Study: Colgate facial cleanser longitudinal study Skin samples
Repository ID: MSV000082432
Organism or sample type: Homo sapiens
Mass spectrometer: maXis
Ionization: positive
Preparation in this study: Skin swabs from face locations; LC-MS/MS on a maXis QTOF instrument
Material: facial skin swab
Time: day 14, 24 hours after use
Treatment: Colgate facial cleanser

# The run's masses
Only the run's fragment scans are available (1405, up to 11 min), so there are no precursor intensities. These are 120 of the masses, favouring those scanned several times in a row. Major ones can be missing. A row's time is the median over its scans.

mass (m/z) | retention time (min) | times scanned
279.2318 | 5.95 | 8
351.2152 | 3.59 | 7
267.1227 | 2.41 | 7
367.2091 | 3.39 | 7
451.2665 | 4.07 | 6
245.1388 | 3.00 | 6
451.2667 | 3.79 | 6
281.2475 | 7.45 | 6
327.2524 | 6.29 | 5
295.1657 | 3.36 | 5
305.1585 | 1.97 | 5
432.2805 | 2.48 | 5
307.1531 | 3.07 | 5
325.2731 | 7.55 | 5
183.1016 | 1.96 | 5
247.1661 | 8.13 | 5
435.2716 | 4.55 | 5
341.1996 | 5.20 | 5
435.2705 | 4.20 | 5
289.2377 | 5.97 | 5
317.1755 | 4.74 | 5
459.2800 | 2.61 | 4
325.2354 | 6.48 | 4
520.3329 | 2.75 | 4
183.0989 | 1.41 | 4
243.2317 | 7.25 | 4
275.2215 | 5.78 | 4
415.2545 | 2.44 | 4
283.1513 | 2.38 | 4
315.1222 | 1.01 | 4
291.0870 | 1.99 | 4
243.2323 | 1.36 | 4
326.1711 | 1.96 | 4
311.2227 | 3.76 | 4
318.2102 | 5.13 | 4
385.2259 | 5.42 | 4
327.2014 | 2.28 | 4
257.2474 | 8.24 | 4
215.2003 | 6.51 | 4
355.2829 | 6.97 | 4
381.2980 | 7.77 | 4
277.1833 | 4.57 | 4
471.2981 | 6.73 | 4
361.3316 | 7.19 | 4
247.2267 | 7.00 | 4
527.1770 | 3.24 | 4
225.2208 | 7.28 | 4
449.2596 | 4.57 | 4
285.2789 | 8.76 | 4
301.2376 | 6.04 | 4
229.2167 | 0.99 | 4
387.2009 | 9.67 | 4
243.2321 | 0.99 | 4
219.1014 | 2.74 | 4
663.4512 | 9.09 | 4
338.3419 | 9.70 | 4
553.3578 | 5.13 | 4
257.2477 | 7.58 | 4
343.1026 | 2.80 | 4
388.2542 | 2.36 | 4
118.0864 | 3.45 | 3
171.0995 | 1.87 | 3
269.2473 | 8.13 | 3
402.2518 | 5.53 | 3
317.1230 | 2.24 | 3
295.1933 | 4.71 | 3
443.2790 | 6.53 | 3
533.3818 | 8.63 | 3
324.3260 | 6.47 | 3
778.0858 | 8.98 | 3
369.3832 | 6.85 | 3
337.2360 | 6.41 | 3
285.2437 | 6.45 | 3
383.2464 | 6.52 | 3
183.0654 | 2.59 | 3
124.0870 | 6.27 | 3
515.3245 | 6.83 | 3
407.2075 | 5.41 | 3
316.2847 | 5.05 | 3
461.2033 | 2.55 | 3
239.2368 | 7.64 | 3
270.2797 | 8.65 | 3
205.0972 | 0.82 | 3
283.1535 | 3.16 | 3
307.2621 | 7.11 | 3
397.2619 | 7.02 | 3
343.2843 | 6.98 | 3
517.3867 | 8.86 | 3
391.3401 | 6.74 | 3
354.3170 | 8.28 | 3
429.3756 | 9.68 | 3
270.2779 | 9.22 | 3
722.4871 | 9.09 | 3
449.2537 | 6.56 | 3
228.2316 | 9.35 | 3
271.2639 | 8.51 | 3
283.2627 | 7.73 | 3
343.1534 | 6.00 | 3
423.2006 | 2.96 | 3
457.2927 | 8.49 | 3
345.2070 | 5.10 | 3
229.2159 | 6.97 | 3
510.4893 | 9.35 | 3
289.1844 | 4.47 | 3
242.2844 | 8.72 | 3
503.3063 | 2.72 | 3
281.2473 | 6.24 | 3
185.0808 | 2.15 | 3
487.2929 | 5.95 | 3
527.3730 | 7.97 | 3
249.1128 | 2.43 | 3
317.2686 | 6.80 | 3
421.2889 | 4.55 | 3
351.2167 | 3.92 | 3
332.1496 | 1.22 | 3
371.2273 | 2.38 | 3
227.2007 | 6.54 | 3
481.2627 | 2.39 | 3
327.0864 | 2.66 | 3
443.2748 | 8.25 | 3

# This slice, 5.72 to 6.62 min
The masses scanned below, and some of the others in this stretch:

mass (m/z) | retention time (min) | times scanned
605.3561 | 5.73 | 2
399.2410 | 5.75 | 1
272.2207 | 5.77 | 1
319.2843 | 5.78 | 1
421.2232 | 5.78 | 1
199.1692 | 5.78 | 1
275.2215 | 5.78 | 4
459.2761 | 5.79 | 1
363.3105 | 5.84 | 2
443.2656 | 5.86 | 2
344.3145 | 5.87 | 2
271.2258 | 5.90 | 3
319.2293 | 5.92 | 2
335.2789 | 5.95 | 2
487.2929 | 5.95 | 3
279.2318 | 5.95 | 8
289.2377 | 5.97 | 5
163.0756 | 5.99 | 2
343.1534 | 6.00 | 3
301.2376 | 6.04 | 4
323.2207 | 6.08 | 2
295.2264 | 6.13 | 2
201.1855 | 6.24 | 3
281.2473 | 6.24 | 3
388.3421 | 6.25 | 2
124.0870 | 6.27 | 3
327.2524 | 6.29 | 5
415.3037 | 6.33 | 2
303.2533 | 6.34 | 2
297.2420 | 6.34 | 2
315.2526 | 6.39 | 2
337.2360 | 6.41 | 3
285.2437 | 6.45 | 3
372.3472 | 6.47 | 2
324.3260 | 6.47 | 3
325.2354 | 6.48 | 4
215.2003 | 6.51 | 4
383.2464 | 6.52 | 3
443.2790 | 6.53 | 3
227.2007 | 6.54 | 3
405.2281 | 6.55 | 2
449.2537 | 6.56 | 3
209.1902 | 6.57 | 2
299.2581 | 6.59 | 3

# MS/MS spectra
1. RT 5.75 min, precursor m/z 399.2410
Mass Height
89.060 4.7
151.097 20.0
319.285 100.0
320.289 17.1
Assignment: Mass differences fit SO3 to 319.285. Likely formula C18H38O7S ([M+H]+, ion C18H39O7S+). Class: Organic sulfuric acids and derivatives. A better scan would help confirm this.
Candidates for C18H38O7S [M+H]+, with the chance of each:
- 2-[2-(2-dodecoxyethoxy)ethoxy]ethyl hydrogen sulfate, CCCCCCCCCCCCOCCOCCOCCOS(=O)(=O)O, p=0.40
- not listed, p=0.60

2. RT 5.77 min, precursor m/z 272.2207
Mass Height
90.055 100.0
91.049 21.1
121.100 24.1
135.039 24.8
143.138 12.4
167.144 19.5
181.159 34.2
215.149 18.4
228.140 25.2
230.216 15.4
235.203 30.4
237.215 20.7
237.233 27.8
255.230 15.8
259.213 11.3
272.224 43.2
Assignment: Fragment formulas: 181.159 C12H21O+, 167.144 C11H19O+, 121.100 C9H13+, 90.055 C3H8NO2+. Likely formula C15H29NO3 ([M+H]+, ion C15H30NO3+).

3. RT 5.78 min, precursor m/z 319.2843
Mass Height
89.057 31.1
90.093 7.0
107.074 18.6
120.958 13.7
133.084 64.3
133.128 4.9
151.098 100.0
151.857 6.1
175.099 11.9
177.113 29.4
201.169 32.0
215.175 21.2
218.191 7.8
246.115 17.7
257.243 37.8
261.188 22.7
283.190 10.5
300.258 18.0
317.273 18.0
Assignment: Likely formula C18H38O4 ([M+H]+, ion C18H39O4+). Much of the strong signal is not assigned to this ion.

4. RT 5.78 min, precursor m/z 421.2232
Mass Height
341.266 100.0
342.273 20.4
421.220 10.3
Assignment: Comes out with scan 1, and the two masses fit one molecule, C18H38O7S, as [M+H]+ there and [M+Na]+ here. Mass differences fit SO3 to 341.266. [M+Na]+ of C18H38O7S; probably 2-[2-(2-dodecoxyethoxy)ethoxy]ethyl hydrogen sulfate, CCCCCCCCCCCCOCCOCCOCCOS(=O)(=O)O or a near isomer.

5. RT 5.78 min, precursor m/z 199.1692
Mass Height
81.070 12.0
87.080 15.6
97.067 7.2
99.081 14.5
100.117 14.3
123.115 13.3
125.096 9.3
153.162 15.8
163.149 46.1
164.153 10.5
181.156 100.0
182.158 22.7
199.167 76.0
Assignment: Mass differences fit 2 H2O to 163.149. By mass alone: 99.081 C6H11O+, 81.070 C6H9+. Formula: undetermined. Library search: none.

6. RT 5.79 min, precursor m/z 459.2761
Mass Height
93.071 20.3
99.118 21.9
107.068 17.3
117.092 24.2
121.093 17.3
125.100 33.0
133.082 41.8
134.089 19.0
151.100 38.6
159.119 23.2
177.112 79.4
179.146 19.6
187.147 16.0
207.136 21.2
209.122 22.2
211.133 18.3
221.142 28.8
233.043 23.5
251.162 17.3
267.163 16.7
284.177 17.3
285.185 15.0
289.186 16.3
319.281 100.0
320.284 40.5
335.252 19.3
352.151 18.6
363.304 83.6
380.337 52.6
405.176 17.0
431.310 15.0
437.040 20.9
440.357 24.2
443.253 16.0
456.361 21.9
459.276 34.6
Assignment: By mass alone: 117.092 C6H13O2+, 93.071 C7H9+. Formula: undetermined. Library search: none.

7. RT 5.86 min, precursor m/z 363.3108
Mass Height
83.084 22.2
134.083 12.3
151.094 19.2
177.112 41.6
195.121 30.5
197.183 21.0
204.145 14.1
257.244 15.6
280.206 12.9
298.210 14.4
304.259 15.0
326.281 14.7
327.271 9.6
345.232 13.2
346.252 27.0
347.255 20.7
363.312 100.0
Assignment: Ion formula C20H43O5+; adduct and structure open. A better scan would help confirm this.

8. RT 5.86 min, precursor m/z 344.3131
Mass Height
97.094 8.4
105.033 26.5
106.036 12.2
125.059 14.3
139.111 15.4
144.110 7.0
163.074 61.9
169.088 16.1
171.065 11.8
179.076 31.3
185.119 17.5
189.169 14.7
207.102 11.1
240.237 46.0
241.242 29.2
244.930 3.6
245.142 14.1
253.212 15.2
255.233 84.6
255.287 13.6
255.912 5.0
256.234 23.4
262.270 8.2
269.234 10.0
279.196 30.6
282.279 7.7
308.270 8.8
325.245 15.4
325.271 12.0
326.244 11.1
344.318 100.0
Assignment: Tentative composition C20H42NO3+. A better scan would help confirm this.

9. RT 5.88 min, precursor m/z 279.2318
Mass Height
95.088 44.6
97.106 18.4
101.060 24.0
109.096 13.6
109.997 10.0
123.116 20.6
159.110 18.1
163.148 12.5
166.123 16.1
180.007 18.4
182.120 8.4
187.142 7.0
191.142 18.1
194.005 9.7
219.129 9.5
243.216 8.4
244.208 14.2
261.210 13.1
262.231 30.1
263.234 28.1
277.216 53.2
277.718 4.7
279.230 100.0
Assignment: Fragments: 191.142 C13H19O+, 123.116 C9H15+, 101.060 C5H9O2+. Likely formula C18H30O2 ([M+H]+, ion C18H31O2+).

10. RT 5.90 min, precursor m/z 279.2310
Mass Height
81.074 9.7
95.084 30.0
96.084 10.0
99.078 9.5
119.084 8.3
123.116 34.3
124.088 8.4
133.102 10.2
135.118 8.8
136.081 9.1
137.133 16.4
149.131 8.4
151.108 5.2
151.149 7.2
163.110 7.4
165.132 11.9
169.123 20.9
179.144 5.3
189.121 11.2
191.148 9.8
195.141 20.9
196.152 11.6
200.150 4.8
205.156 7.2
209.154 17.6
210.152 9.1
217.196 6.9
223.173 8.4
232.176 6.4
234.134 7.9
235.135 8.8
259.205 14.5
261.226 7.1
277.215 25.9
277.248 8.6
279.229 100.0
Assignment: Assigned product ions: 209.154 C13H21O2+, 169.123 C10H17O2+, 123.116 C9H15+. Tentatively the lipid FA 18:3 (C18H30O2, [M+H]+).

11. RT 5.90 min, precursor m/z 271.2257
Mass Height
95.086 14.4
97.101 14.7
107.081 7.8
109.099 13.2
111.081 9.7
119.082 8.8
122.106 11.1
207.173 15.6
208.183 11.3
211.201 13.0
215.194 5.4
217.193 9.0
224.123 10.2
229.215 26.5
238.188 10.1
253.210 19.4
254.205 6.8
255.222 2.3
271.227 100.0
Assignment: Mass differences fit C2H2O to 229.215, 3 H2O to 217.193. Assigned ions: 229.215 C14H29O2+, 207.173 C14H23O+, 97.101 C7H13+. Tentative composition C16H31O3+.

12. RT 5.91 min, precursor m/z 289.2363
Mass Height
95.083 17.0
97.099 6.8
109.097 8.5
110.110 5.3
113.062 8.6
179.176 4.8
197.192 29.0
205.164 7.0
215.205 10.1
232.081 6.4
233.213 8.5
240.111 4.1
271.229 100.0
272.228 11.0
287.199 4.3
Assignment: Tentative composition C16H33O4+. A better scan would help confirm this.

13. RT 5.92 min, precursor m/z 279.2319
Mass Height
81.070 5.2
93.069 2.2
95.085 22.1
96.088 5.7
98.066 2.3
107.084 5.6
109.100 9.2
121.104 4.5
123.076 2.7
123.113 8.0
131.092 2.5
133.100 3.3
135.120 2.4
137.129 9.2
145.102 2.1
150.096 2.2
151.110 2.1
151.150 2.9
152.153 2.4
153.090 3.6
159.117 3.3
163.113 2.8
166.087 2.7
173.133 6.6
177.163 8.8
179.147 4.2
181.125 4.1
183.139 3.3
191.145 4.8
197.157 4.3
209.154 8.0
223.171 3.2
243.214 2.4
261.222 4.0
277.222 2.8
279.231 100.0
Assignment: Mass differences fit H2O to 261.222, C4H8 to 223.171. Ion formula C18H31O2+; adduct and structure open. A better scan would help confirm this.

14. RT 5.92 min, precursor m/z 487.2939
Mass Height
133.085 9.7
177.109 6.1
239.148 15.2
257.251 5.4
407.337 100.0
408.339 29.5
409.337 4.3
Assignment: Mass differences fit SO3 to 407.337. Fragment formulas: 407.337 C22H47O6+, 239.148 C10H23O6+, 133.085 C6H13O3+. [M+H]+ of C22H46O9S; probably C12-alkyl-5-ethoxy-sulfate, CCCCCCCCCCCCOCCOCCOCCOCCOCCOS(=O)(=O)O or a near isomer.

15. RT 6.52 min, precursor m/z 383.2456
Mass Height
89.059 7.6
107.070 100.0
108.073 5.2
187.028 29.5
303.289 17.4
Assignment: Mass differences fit SO3 to 303.289. Peaks explained: 303.289 C18H39O3+, 187.028 C4H11O6S+, 107.070 C4H11O3+, 89.059 C4H9O2+. [M+H]+ of C18H38O6S; probably 2-(2-tetradecoxyethoxy)ethyl hydrogen sulfate, CCCCCCCCCCCCCCOCCOCCOS(=O)(=O)O or a near isomer. Class: Organic sulfuric acids and derivatives.

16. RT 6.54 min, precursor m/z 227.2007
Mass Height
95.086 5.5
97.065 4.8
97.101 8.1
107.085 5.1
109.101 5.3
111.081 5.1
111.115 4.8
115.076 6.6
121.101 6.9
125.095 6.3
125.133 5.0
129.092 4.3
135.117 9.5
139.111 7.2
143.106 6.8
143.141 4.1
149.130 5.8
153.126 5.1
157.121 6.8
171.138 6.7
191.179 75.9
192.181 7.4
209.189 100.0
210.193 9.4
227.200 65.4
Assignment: Mass differences fit H2O to 209.189, 2 H2O to 191.179. Peaks explained: 209.189 C14H25O+, 191.179 C14H23+, 139.111 C9H15O+, 97.101 C7H13+. [M+H]+ of C14H26O2; a weak lead is delta-Tetradecalactone, CCCCCCCCCC1CCCC(=O)O1 or something close to it. Class: Lactones.
Candidates for C14H26O2 [M+H]+, with the chance of each:
- delta-Tetradecalactone, CCCCCCCCCC1CCCC(=O)O1, p=0.36
- gamma-Tetradecalactone, CCCCCCCCCCC1CCC(=O)O1, p=0.07
- 8-heptyloxocan-2-one, CCCCCCCC1CCCCCC(=O)O1, p=0.04
- not listed, p=0.53

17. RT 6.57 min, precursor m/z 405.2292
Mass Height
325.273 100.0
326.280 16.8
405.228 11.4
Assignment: Appears at about the same time as scan 15, and the two masses fit one molecule, C18H38O6S, as [M+H]+ there and [M+Na]+ here. That would make the ion C18H38NaO6S+.
Candidates for C18H38O6S [M+Na]+, with the chance of each:
- 2-(2-tetradecoxyethoxy)ethyl hydrogen sulfate, CCCCCCCCCCCCCCOCCOCCOS(=O)(=O)O, p=0.35
- [(9S,10S)-9,10-dihydroxyoctadecyl] hydrogen sulfate, CCCCCCCCC(O)C(O)CCCCCCCCOS(=O)(=O)O, p=0.03
- 1-(2-hydroxyethoxy)hexadecan-2-yl hydrogen sulfate, CCCCCCCCCCCCCCC(COCCO)OS(=O)(=O)O, p=0.03
- 8-(8-ethoxyoctoxy)octyl hydrogen sulfate, CCOCCCCCCCCOCCCCCCCCOS(=O)(=O)O, p=0.03
- not listed, p=0.56

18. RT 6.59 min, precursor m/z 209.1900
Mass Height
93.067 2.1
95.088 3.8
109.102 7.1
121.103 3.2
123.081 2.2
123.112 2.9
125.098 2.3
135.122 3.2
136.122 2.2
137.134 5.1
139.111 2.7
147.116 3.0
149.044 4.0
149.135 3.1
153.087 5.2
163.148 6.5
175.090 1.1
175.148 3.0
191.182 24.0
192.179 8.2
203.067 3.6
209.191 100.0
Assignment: Comes out with scan 16, and together they fit one molecule, C14H26O2, as [M+H]+ there and [M+H-H2O]+ here. So this ion is probably C14H25O+.

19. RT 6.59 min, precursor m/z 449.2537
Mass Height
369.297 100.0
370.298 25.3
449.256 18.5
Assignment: Mass differences fit SO3 to 369.297. [M+Na]+ of C20H42O7S; probably 2-[2-(2-tetradecoxyethoxy)ethoxy]ethyl hydrogen sulfate, CCCCCCCCCCCCCCOCCOCCOCCOS(=O)(=O)O or a near isomer. Class: Organic sulfuric acids and derivatives.

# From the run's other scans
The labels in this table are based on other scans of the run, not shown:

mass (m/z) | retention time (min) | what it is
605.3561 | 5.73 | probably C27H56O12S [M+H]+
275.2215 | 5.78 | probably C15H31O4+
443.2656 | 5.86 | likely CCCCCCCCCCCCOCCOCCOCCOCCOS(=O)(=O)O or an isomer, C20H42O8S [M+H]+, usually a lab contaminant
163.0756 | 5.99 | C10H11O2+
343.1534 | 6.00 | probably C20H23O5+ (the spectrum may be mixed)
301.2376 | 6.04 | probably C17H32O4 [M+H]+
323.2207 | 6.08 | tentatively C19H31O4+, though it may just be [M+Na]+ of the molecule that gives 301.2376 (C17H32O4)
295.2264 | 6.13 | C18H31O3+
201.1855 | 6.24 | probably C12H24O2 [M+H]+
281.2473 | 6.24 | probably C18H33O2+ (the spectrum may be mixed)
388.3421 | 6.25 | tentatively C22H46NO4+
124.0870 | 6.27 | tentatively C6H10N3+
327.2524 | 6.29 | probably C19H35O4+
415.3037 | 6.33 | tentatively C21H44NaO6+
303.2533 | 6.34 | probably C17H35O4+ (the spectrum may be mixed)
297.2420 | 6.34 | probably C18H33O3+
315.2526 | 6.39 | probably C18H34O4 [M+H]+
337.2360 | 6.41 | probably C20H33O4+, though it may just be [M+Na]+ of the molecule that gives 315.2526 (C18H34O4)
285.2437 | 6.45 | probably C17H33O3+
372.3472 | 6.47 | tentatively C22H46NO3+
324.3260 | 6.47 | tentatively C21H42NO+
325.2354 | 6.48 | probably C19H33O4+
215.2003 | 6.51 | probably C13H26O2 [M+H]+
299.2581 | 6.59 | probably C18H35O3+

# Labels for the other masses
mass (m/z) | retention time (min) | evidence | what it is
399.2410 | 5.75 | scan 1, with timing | probably [M+H]+ of the molecule that gives 421.2232 (C18H38O7S), usually a lab contaminant
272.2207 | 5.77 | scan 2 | probably C15H29NO3 [M+H]+
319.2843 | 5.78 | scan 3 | probably C18H38O4 [M+H]+ (the spectrum may be mixed)
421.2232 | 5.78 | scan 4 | likely 2-[2-(2-dodecoxyethoxy)ethoxy]ethyl hydrogen sulfate or an isomer, C18H38O7S [M+Na]+, usually a lab contaminant
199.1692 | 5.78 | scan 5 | not assigned
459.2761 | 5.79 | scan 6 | not assigned
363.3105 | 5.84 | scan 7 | probably C20H43O5+
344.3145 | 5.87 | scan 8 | tentatively C20H42NO3+
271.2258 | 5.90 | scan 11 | tentatively C16H31O3+
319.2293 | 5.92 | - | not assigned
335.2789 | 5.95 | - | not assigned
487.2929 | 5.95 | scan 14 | likely C12-alkyl-5-ethoxy-sulfate or an isomer, C22H46O9S [M+H]+, usually a lab contaminant
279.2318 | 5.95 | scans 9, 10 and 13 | tentatively FA 18:3, C18H30O2 [M+H]+
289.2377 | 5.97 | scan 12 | tentatively C16H33O4+
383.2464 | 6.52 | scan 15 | likely 2-(2-tetradecoxyethoxy)ethyl hydrogen sulfate or an isomer, C18H38O6S [M+H]+, usually a lab contaminant
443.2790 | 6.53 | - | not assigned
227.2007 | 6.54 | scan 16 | tentatively delta-Tetradecalactone or an isomer, C14H26O2 [M+H]+
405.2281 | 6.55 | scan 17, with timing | probably [M+Na]+ of the molecule that gives 383.2464 (C18H38O6S), usually a lab contaminant
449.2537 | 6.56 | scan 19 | likely 2-[2-(2-tetradecoxyethoxy)ethoxy]ethyl hydrogen sulfate or an isomer, C20H42O7S [M+Na]+, usually a lab contaminant
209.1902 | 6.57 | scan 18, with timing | probably [M+H-H2O]+ of the molecule that gives 227.2007 (tentatively delta-Tetradecalactone or an isomer)

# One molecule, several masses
- At 5.78 min, 2 masses probably come from one molecule, likely 2-[2-(2-dodecoxyethoxy)ethoxy]ethyl hydrogen sulfate or an isomer (C18H38O7S), usually a lab contaminant: 421.2232 [M+Na]+ and 399.2410 [M+H]+.
- At 6.52 min, 2 masses probably come from one molecule, likely 2-(2-tetradecoxyethoxy)ethyl hydrogen sulfate or an isomer (C18H38O6S), usually a lab contaminant: 383.2464 [M+H]+ and 405.2281 [M+Na]+.
- At 6.54 min, 2 masses probably come from one molecule, tentatively delta-Tetradecalactone or an isomer (C14H26O2): 227.2007 [M+H]+ and 209.1902 [M+H-H2O]+.